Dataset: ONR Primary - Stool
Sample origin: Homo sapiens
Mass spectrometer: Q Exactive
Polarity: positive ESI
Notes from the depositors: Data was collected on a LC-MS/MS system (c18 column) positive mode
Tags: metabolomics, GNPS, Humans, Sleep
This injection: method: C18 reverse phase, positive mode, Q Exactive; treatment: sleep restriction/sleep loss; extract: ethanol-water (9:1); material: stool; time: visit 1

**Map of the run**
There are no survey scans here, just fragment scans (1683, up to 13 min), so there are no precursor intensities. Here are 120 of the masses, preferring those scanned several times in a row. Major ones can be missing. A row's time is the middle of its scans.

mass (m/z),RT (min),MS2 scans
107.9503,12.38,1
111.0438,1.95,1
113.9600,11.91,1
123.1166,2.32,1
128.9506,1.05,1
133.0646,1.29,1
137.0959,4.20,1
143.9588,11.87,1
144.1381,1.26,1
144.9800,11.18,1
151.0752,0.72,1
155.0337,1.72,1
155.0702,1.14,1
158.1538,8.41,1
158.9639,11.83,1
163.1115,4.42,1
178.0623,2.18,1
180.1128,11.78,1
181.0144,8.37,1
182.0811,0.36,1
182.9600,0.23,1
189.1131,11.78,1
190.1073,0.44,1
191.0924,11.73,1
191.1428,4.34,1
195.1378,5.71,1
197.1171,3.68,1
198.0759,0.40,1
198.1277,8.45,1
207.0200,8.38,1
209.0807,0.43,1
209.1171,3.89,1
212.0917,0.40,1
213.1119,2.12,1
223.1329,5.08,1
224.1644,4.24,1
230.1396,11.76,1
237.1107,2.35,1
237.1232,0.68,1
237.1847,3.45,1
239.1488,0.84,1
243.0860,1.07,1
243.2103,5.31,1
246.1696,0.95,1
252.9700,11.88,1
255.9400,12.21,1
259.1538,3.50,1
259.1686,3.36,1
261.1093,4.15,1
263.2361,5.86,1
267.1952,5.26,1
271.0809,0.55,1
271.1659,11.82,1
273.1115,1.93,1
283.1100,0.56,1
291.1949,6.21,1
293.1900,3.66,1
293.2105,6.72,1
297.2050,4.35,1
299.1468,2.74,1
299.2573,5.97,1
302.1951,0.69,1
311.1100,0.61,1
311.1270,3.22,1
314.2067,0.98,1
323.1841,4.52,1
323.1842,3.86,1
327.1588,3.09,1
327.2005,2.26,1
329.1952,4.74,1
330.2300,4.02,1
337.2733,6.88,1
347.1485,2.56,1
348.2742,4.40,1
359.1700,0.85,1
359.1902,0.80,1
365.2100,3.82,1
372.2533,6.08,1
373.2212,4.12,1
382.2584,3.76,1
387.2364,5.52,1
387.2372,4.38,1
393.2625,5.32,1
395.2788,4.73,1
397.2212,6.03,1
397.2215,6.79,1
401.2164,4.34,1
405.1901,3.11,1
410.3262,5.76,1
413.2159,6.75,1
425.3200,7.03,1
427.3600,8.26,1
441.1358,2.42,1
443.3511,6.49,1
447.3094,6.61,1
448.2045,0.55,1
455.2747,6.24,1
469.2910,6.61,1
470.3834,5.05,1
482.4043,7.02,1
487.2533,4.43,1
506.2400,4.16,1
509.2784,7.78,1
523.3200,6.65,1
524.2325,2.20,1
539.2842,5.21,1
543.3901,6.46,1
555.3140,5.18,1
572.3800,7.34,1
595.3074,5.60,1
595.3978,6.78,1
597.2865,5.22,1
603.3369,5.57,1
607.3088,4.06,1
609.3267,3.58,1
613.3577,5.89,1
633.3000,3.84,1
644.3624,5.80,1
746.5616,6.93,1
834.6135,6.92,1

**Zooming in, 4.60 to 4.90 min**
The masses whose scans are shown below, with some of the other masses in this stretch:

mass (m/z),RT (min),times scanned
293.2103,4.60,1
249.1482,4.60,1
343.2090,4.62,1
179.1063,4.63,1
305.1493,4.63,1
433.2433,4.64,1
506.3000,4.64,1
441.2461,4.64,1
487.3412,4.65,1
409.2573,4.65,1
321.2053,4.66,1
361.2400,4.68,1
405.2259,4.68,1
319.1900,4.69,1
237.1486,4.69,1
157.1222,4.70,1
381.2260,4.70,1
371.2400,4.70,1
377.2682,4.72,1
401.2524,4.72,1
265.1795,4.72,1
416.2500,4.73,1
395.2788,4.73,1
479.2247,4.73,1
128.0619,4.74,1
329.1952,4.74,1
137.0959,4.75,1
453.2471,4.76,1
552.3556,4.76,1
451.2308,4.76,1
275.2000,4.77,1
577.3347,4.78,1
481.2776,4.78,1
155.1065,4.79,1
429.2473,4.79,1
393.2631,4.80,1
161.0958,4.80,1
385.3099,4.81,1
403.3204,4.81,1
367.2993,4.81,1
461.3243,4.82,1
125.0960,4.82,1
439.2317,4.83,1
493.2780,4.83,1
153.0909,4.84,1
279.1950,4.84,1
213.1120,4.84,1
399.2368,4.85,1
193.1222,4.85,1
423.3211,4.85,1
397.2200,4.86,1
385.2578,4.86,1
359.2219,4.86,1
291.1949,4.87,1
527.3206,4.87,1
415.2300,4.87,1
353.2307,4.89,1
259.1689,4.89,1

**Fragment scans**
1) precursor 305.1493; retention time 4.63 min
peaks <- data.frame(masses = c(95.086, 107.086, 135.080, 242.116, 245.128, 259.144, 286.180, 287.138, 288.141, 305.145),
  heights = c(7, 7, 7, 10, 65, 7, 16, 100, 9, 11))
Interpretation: Likely formula C16H20N2O4 ([M+H]+, ion C16H21N2O4+). Estimated probability 0.93. Class: Pyrrolines.
Possible structures for C16H20N2O4 [M+H]+ (probability):
  CCC1=C(C=C2NC(=O)C(CCC(=O)O)=C2C)NC(=O)C1C 0.08
  CCC1C(=O)NC(C=C2NC(=O)C(CCC(=O)O)=C2C)=C1C 0.08
  something else 0.84
Peak formulas, by exact mass:
  m/z 287.138 C16H19N2O3+
  m/z 259.144 C15H19N2O2+
  m/z 245.128 C14H17N2O2+
  m/z 135.080 C9H11O+
  m/z 107.086 C8H11+
  m/z 95.086 C7H11+

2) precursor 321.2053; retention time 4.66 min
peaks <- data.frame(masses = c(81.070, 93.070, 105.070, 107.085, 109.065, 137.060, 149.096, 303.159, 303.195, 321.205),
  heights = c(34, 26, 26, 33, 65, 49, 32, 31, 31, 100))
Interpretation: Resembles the [M+H-H2O]+ spectrum of FA 18:3;O2 (m/z 293.2111); the precursor differs by +CO. That gives C19H29O4+. Treat the relationship as a lead only.
Peak formulas, by exact mass:
  m/z 321.205 C19H29O4+ (precursor)
  m/z 303.195 C19H27O3+
  m/z 149.096 C10H13O+
  m/z 137.060 C8H9O2+
  m/z 109.065 C7H9O+
  m/z 107.085 C8H11+
  m/z 105.070 C8H9+
  m/z 93.070 C7H9+
  m/z 81.070 C6H9+

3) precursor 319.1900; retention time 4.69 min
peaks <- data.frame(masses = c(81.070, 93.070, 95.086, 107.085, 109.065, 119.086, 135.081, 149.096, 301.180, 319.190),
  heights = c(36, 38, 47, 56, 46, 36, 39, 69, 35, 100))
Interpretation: The ion is C19H27O4+. Estimated probability 0.93.
Peak formulas, by exact mass:
  m/z 319.190 C19H27O4+ (precursor)
  m/z 301.180 C19H25O3+
  m/z 149.096 C10H13O+
  m/z 135.081 C9H11O+
  m/z 119.086 C9H11+
  m/z 109.065 C7H9O+
  m/z 107.085 C8H11+
  m/z 95.086 C7H11+
  m/z 93.070 C7H9+
  m/z 81.070 C6H9+

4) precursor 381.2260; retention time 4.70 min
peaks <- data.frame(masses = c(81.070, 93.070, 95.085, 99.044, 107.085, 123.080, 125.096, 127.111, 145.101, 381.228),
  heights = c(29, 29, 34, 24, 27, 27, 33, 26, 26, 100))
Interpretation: Ion formula probably C21H33O6+. Estimated probability 0.64.
Peak formulas, by exact mass:
  m/z 381.228 C21H33O6+ (precursor)
  m/z 145.101 C11H13+
  m/z 127.111 C8H15O+
  m/z 125.096 C8H13O+
  m/z 123.080 C8H11O+
  m/z 107.085 C8H11+
  m/z 99.044 C5H7O2+
  m/z 95.085 C7H11+
  m/z 93.070 C7H9+
  m/z 81.070 C6H9+

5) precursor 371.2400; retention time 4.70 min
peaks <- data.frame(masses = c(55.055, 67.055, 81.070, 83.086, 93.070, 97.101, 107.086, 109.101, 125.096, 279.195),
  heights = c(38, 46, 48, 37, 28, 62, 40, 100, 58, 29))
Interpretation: Small ions: 125.096 C8H13O+, 109.101 C8H13+, 107.086 C8H11+, 97.101 C7H13+, 93.070 C7H9+, 83.086 C6H11+, 81.070 C6H9+, 67.055 C5H7+, 55.055 C4H7+. Tentative formulas, best first: C18H36NaO6+, score 0.13.

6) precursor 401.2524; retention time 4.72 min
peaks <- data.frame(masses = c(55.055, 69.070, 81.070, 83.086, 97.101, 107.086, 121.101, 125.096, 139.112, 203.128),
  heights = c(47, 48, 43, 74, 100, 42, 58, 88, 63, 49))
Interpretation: Likely formula C21H36O7 ([M+H]+, ion C21H37O7+). Estimated probability 0.78.
Possible structures for C21H36O7 [M+H]+ (probability):
  Bonactin, CCC(O)CC1CCC(C(C)C(=O)OC(C)CC2CCC(C(C)C(=O)O)O2)O1 0.10
  something else 0.90
Peak formulas, by exact mass:
  m/z 203.128 C10H19O4+
  m/z 139.112 C9H15O+
  m/z 125.096 C8H13O+
  m/z 121.101 C9H13+
  m/z 107.086 C8H11+
  m/z 97.101 C7H13+
  m/z 83.086 C6H11+
  m/z 81.070 C6H9+
  m/z 69.070 C5H9+
  m/z 55.055 C4H7+

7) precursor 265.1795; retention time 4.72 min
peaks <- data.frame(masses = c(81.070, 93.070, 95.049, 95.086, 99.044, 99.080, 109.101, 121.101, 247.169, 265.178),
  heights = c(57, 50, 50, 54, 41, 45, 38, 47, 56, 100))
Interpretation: The ion is C16H25O3+. Estimated probability 1.00.
Peak formulas, by exact mass:
  m/z 265.178 C16H25O3+ (precursor)
  m/z 247.169 C16H23O2+
  m/z 121.101 C9H13+
  m/z 109.101 C8H13+
  m/z 99.080 C6H11O+
  m/z 99.044 C5H7O2+
  m/z 95.086 C7H11+
  m/z 95.049 C6H7O+
  m/z 93.070 C7H9+
  m/z 81.070 C6H9+

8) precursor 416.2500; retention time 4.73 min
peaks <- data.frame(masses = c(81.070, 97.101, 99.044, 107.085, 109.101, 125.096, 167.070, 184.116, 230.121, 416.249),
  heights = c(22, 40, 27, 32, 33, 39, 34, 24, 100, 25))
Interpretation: Small ions: 125.096 C8H13O+, 109.101 C8H13+, 107.085 C8H11+, 99.044 C5H7O2+, 97.101 C7H13+, 81.070 C6H9+.

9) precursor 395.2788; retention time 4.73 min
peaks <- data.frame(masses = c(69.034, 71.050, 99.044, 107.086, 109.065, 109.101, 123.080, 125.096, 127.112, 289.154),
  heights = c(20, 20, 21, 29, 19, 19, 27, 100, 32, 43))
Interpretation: The ion is C23H39O5+. Estimated probability 0.98.
Peak formulas, by exact mass:
  m/z 127.112 C8H15O+
  m/z 125.096 C8H13O+
  m/z 123.080 C8H11O+
  m/z 109.101 C8H13+
  m/z 109.065 C7H9O+
  m/z 107.086 C8H11+
  m/z 99.044 C5H7O2+
  m/z 71.050 C4H7O+
  m/z 69.034 C4H5O+

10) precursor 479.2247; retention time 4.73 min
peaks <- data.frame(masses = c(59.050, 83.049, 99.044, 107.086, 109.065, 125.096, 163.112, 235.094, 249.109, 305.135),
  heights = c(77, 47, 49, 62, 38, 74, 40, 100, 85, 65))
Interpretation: Small ions: 163.112 C11H15O+, 125.096 C8H13O+, 109.065 C7H9O+, 107.086 C8H11+, 99.044 C5H7O2+, 83.049 C5H7O+, 59.050 C3H7O+. Tentative formulas, best first: C23H36NaO9+, score 0.29.

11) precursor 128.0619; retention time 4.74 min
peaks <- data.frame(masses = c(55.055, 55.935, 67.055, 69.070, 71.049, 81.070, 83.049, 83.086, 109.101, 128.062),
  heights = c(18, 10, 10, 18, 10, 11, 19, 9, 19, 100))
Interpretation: Small ions: 67.055 C5H7+.

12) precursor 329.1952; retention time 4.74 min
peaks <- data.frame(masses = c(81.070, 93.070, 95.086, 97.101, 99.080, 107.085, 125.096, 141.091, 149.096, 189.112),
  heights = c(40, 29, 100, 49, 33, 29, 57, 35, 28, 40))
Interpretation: The ion is C17H29O6+. Estimated probability 0.97.
Peak formulas, by exact mass:
  m/z 189.112 C9H17O4+
  m/z 149.096 C10H13O+
  m/z 141.091 C8H13O2+
  m/z 125.096 C8H13O+
  m/z 107.085 C8H11+
  m/z 99.080 C6H11O+
  m/z 97.101 C7H13+
  m/z 95.086 C7H11+
  m/z 93.070 C7H9+
  m/z 81.070 C6H9+

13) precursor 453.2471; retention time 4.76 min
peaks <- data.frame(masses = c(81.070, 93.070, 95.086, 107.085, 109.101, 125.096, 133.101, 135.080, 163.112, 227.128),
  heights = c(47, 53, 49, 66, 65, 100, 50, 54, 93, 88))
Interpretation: The ion is C24H37O8+. This scan alone may not settle the call. Estimated probability 0.93.
Peak formulas, by exact mass:
  m/z 227.128 C12H19O4+
  m/z 163.112 C11H15O+
  m/z 135.080 C9H11O+
  m/z 133.101 C10H13+
  m/z 125.096 C8H13O+
  m/z 109.101 C8H13+
  m/z 107.085 C8H11+
  m/z 95.086 C7H11+
  m/z 93.070 C7H9+
  m/z 81.070 C6H9+

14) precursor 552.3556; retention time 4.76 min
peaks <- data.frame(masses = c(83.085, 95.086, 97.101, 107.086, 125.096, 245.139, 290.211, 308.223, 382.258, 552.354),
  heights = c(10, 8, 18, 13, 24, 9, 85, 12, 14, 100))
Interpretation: Small ions: 125.096 C8H13O+, 107.086 C8H11+, 97.101 C7H13+, 95.086 C7H11+, 83.085 C6H11+.

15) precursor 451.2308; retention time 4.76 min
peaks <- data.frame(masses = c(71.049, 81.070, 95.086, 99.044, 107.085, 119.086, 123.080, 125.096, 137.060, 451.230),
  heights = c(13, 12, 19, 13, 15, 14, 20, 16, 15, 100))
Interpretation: Ion formula probably C22H36NaO8+. This ion alone may not settle the call. Estimated probability 0.90.
Peak formulas, by exact mass:
  m/z 451.230 C22H36NaO8+ (precursor)
  m/z 137.060 C8H9O2+
  m/z 125.096 C8H13O+
  m/z 123.080 C8H11O+
  m/z 119.086 C9H11+
  m/z 107.085 C8H11+
  m/z 99.044 C5H7O2+
  m/z 95.086 C7H11+
  m/z 81.070 C6H9+
  m/z 71.049 C4H7O+

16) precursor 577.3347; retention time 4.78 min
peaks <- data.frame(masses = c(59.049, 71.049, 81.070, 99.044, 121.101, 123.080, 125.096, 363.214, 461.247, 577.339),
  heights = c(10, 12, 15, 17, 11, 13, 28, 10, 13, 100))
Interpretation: Small ions: 125.096 C8H13O+, 123.080 C8H11O+, 121.101 C9H13+, 99.044 C5H7O2+, 81.070 C6H9+, 71.049 C4H7O+, 59.049 C3H7O+. Tentative formulas, best first: C30H50NaO9+, score 0.13.

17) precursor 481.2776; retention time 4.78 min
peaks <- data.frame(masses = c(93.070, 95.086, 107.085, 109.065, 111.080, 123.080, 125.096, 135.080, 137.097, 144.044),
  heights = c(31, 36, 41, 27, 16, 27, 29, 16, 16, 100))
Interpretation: Small ions: 135.080 C9H11O+, 125.096 C8H13O+, 123.080 C8H11O+, 111.080 C7H11O+, 109.065 C7H9O+, 107.085 C8H11+, 95.086 C7H11+, 93.070 C7H9+.

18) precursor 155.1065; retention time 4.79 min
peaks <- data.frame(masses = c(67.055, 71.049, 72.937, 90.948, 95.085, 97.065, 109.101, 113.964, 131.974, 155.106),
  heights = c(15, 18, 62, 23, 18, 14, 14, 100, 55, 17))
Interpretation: Likely formula C9H14O2 ([M+H]+, ion C9H15O2+). Some main peaks are unassigned, so the spectrum may be mixed.

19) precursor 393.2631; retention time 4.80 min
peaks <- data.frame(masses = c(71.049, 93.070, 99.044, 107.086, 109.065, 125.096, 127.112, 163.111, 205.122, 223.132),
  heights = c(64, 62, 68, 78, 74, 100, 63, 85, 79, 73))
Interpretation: The ion is C23H37O5+. This scan alone may not settle the call. Estimated probability 0.96.
Peak formulas, by exact mass:
  m/z 223.132 C13H19O3+
  m/z 205.122 C13H17O2+
  m/z 163.111 C11H15O+
  m/z 127.112 C8H15O+
  m/z 125.096 C8H13O+
  m/z 109.065 C7H9O+
  m/z 107.086 C8H11+
  m/z 99.044 C5H7O2+
  m/z 93.070 C7H9+
  m/z 71.049 C4H7O+

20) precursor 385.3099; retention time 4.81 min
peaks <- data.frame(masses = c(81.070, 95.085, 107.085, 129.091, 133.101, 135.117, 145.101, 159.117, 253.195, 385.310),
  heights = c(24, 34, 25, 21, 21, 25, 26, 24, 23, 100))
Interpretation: The ion is C26H41O2+. Estimated probability 1.00. Class: Steroids and steroid derivatives.
Peak formulas, by exact mass:
  m/z 385.310 C26H41O2+ (precursor)
  m/z 253.195 C19H25+
  m/z 159.117 C12H15+
  m/z 145.101 C11H13+
  m/z 135.117 C10H15+
  m/z 133.101 C10H13+
  m/z 129.091 C7H13O2+
  m/z 107.085 C8H11+
  m/z 95.085 C7H11+
  m/z 81.070 C6H9+

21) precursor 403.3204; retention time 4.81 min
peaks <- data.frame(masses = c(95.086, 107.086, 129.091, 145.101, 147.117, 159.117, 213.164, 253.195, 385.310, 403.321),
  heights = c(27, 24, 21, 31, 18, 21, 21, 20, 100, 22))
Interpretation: The ion is C26H43O3+. Estimated probability 1.00. Class: Steroids and steroid derivatives.
Peak formulas, by exact mass:
  m/z 403.321 C26H43O3+ (precursor)
  m/z 385.310 C26H41O2+
  m/z 213.164 C16H21+
  m/z 159.117 C12H15+
  m/z 147.117 C11H15+
  m/z 145.101 C11H13+
  m/z 129.091 C7H13O2+
  m/z 107.086 C8H11+
  m/z 95.086 C7H11+

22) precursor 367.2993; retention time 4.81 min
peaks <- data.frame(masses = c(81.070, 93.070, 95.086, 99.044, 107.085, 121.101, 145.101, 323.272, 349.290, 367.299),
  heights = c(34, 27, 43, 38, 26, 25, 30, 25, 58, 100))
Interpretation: Ion formula probably C26H39O+. Estimated probability 0.81.
Peak formulas, by exact mass:
  m/z 367.299 C26H39O+ (precursor)
  m/z 349.290 C26H37+
  m/z 145.101 C11H13+
  m/z 121.101 C9H13+
  m/z 107.085 C8H11+
  m/z 95.086 C7H11+
  m/z 93.070 C7H9+
  m/z 81.070 C6H9+

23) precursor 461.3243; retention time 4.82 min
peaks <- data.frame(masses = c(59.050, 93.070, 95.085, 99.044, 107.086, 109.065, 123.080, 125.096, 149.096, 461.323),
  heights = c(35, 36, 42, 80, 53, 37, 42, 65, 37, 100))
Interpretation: Tentative formulas, best first: C28H45O5+, score 0.50. Assuming C28H45O5+: fragment formulas: 149.096 C10H13O+, 125.096 C8H13O+, 123.080 C8H11O+, 109.065 C7H9O+, 107.086 C8H11+, 99.044 C5H7O2+, 95.085 C7H11+, 93.070 C7H9+, 59.050 C3H7O+. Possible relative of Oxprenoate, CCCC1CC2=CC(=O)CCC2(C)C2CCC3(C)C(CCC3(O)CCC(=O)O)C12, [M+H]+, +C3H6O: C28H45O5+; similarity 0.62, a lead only.

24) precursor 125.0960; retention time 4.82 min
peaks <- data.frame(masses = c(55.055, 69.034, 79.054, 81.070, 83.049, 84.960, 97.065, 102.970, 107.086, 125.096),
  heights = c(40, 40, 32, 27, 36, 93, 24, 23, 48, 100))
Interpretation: Likely formula C8H12O ([M+H]+, ion C8H13O+). Estimated probability 0.76.
Possible structures for C8H12O [M+H]+ (probability):
  3,6-dimethylcyclohex-3-en-1-one, CC1=CCC(C)C(=O)C1 0.04
  4,5-dimethylcyclohex-3-en-1-one, CC1=CCC(=O)CC1C 0.04
  3,5-Dimethyl-2-cyclohexen-1-one, CC1=CC(=O)CC(C)C1 0.03
  something else 0.89
Peak formulas, by exact mass:
  m/z 125.096 C8H13O+ (precursor)
  m/z 107.086 C8H11+
  m/z 97.065 C6H9O+
  m/z 83.049 C5H7O+
  m/z 81.070 C6H9+
  m/z 79.054 C6H7+
  m/z 69.034 C4H5O+
  m/z 55.055 C4H7+

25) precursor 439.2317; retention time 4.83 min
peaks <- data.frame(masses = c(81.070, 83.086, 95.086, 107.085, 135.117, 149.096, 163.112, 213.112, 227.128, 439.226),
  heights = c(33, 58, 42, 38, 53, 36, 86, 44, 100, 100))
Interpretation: Tentative formulas, best first: C23H35O8+, score 0.84. Assuming C23H35O8+: fragments: 227.128 C12H19O4+, 213.112 C11H17O4+, 163.112 C11H15O+, 149.096 C10H13O+, 135.117 C10H15+, 107.085 C8H11+, 95.086 C7H11+, 83.086 C6H11+, 81.070 C6H9+.

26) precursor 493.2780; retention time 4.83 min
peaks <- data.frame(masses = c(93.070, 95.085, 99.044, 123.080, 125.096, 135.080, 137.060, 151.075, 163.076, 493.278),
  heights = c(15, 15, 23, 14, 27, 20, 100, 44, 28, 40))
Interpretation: Small ions: 135.080 C9H11O+, 125.096 C8H13O+, 123.080 C8H11O+, 99.044 C5H7O2+, 95.085 C7H11+, 93.070 C7H9+. Tentative formulas, best first: C27H41O8+, score 0.45.

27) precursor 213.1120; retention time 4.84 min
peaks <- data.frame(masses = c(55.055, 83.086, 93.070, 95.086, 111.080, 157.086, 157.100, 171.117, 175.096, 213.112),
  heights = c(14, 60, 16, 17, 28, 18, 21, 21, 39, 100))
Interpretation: Likely formula C11H16O4 ([M+H]+, ion C11H17O4+). Estimated probability 0.74.
Possible structures (probability):
  8-oxo-8-prop-2-ynoxyoctanoic acid, C#CCOC(=O)CCCCCCC(=O)O as [M+H]+ 0.29
  8-(oxiran-2-ylmethoxy)-8-oxooctanoic acid, O=C(O)CCCCCCC(=O)OCC1CO1 as [M+H-H2O]+ 0.07
  something else 0.64
Peak formulas, by exact mass:
  m/z 213.112 C11H17O4+ (precursor)
  m/z 175.096 C8H15O4+
  m/z 157.086 C8H13O3+
  m/z 111.080 C7H11O+
  m/z 95.086 C7H11+
  m/z 93.070 C7H9+
  m/z 83.086 C6H11+
  m/z 55.055 C4H7+

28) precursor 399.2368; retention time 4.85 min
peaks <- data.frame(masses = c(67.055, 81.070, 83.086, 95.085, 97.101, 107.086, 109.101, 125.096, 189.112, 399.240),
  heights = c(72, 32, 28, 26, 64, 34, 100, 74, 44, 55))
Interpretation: Likely formula C21H34O7 ([M+H]+, ion C21H35O7+). This scan alone may not settle the call. Estimated probability 0.78.
Peak formulas, by exact mass:
  m/z 399.240 C21H35O7+ (precursor)
  m/z 189.112 C9H17O4+
  m/z 125.096 C8H13O+
  m/z 109.101 C8H13+
  m/z 107.086 C8H11+
  m/z 97.101 C7H13+
  m/z 95.085 C7H11+
  m/z 83.086 C6H11+
  m/z 81.070 C6H9+
  m/z 67.055 C5H7+

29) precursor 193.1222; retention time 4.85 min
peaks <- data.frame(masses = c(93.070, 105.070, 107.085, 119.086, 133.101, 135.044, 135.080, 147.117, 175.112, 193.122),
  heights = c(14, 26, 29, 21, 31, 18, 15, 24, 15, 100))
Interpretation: Likely formula C12H16O2 ([M+H]+, ion C12H17O2+). Estimated probability 0.85.
Possible structures (probability):
  Jasmonic acid, CCC=CCC1C(=O)CCC1CC(=O)O as [M+H-H2O]+ 0.17
  3,8-dimethyl-1,4,5,7,8,8a-hexahydroazulene-2,6-dione, CC1=C2CCC(=O)CC(C)C2CC1=O as [M+H]+ 0.05
  1,2-dimethyltricyclo[4.4.0.02,8]decane-4,10-dione, CC12CC(=O)CC3CC1CC(=O)C32C as [M+H]+ 0.05
  tricyclo[4.3.3.01,6]dodecane-8,11-dione, O=C1CC23CCCCC2(C1)CC(=O)C3 as [M+H]+ 0.04
  CC12CCCCC13CC(=O)C=C3CO2 as [M+H]+ 0.03
  something else 0.66
Peak formulas, by exact mass:
  m/z 193.122 C12H17O2+ (precursor)
  m/z 175.112 C12H15O+
  m/z 147.117 C11H15+
  m/z 135.080 C9H11O+
  m/z 135.044 C8H7O2+
  m/z 133.101 C10H13+
  m/z 119.086 C9H11+
  m/z 107.085 C8H11+
  m/z 105.070 C8H9+
  m/z 93.070 C7H9+

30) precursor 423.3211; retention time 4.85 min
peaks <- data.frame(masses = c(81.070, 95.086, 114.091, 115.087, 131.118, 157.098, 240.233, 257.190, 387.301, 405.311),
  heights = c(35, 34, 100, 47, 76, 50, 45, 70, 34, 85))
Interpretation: Likely formula C24H42N2O4 ([M+H]+, ion C24H43N2O4+). Estimated probability 0.86.
Peak formulas, by exact mass:
  m/z 405.311 C24H41N2O3+
  m/z 387.301 C24H39N2O2+
  m/z 240.233 C15H30NO+
  m/z 157.098 C7H13N2O2+
  m/z 131.118 C6H15N2O+
  m/z 115.087 C5H11N2O+
  m/z 114.091 C6H12NO+
  m/z 95.086 C7H11+
  m/z 81.070 C6H9+

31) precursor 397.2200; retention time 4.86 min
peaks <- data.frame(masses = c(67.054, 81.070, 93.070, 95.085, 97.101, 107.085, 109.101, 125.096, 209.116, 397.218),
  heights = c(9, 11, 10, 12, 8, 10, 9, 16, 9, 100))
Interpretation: Ion formula probably C19H34NaO7+. Estimated probability 0.52.
Peak formulas, by exact mass:
  m/z 397.218 C19H34NaO7+ (precursor)
  m/z 209.116 C12H17O3+
  m/z 125.096 C8H13O+
  m/z 109.101 C8H13+
  m/z 107.085 C8H11+
  m/z 97.101 C7H13+
  m/z 95.085 C7H11+
  m/z 93.070 C7H9+
  m/z 81.070 C6H9+
  m/z 67.054 C5H7+

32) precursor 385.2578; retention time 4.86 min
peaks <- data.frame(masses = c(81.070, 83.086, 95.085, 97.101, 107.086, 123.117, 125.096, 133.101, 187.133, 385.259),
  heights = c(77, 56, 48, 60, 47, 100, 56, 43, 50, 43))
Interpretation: Ion formula probably C21H37O6+. Estimated probability 0.81.
Peak formulas, by exact mass:
  m/z 385.259 C21H37O6+ (precursor)
  m/z 187.133 C10H19O3+
  m/z 133.101 C10H13+
  m/z 125.096 C8H13O+
  m/z 123.117 C9H15+
  m/z 107.086 C8H11+
  m/z 97.101 C7H13+
  m/z 95.085 C7H11+
  m/z 83.086 C6H11+
  m/z 81.070 C6H9+

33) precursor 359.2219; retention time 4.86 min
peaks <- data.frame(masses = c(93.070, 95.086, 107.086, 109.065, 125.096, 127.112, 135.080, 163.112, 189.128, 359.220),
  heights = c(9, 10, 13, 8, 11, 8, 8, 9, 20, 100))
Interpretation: The ion is C22H31O4+. Estimated probability 1.00.
Peak formulas, by exact mass:
  m/z 359.220 C22H31O4+ (precursor)
  m/z 189.128 C13H17O+
  m/z 163.112 C11H15O+
  m/z 135.080 C9H11O+
  m/z 127.112 C8H15O+
  m/z 125.096 C8H13O+
  m/z 109.065 C7H9O+
  m/z 107.086 C8H11+
  m/z 95.086 C7H11+
  m/z 93.070 C7H9+

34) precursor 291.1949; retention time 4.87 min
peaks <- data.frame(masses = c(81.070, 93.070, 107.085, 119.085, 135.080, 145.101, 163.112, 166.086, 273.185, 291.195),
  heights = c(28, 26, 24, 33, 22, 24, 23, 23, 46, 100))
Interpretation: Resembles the [M+H-2H2O]+ spectrum of FA 18:2;O3 (m/z 293.2111); the precursor differs by -H2. That gives C18H27O3+. The formula is firmer than the structure.
Peak formulas, by exact mass:
  m/z 291.195 C18H27O3+ (precursor)
  m/z 273.185 C18H25O2+
  m/z 163.112 C11H15O+
  m/z 145.101 C11H13+
  m/z 135.080 C9H11O+
  m/z 119.085 C9H11+
  m/z 107.085 C8H11+
  m/z 93.070 C7H9+
  m/z 81.070 C6H9+

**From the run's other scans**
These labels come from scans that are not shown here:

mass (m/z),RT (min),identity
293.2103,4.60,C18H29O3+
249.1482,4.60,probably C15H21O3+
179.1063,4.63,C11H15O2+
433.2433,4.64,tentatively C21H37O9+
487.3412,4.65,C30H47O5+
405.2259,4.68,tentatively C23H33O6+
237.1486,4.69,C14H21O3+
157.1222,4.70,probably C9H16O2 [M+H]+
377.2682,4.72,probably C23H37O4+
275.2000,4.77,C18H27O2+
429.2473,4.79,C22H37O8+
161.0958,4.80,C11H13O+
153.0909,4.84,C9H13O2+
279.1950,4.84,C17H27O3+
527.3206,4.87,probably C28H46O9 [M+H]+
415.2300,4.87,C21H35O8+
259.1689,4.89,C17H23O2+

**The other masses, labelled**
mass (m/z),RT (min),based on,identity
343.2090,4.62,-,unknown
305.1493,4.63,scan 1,probably C16H20N2O4 [M+H]+
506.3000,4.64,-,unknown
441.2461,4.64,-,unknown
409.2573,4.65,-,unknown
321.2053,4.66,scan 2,C19H29O4+
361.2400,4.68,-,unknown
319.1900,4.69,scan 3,C19H27O4+
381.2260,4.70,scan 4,tentatively C21H33O6+
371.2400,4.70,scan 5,unknown
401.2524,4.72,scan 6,probably C21H36O7 [M+H]+
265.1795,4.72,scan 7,C16H25O3+
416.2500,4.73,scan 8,unknown
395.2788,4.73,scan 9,C23H39O5+
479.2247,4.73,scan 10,unknown
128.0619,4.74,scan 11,unknown
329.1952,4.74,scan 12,C17H29O6+
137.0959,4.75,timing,probably [M+H-H2O]+ of the molecule that gives 155.1065 (C9H14O2)
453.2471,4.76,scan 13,probably C24H37O8+
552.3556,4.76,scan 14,unknown
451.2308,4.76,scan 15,tentatively C22H36NaO8+
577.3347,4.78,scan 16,unknown
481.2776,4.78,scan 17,unknown
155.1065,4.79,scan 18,probably C9H14O2 [M+H]+ (the spectrum may be mixed)
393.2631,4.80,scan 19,probably C23H37O5+
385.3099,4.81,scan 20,C26H41O2+
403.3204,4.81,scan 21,C26H43O3+
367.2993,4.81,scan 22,tentatively C26H39O+
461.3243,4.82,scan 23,unknown
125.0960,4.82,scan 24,probably C8H12O [M+H]+
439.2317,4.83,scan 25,unknown
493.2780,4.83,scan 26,unknown
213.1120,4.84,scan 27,probably C11H16O4 [M+H]+
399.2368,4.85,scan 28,probably C21H34O7 [M+H]+
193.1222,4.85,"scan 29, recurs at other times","probably C12H16O2 [M+H]+ (perhaps background, or a peak's tail)"
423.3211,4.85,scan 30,probably C24H42N2O4 [M+H]+
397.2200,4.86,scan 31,tentatively C19H34NaO7+
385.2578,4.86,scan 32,tentatively C21H37O6+
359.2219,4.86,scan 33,C22H31O4+
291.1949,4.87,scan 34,C18H27O3+
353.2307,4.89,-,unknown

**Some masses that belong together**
- At 4.79 min, 2 masses probably come from one molecule, C9H14O2: 155.1065 [M+H]+ and 137.0959 [M+H-H2O]+.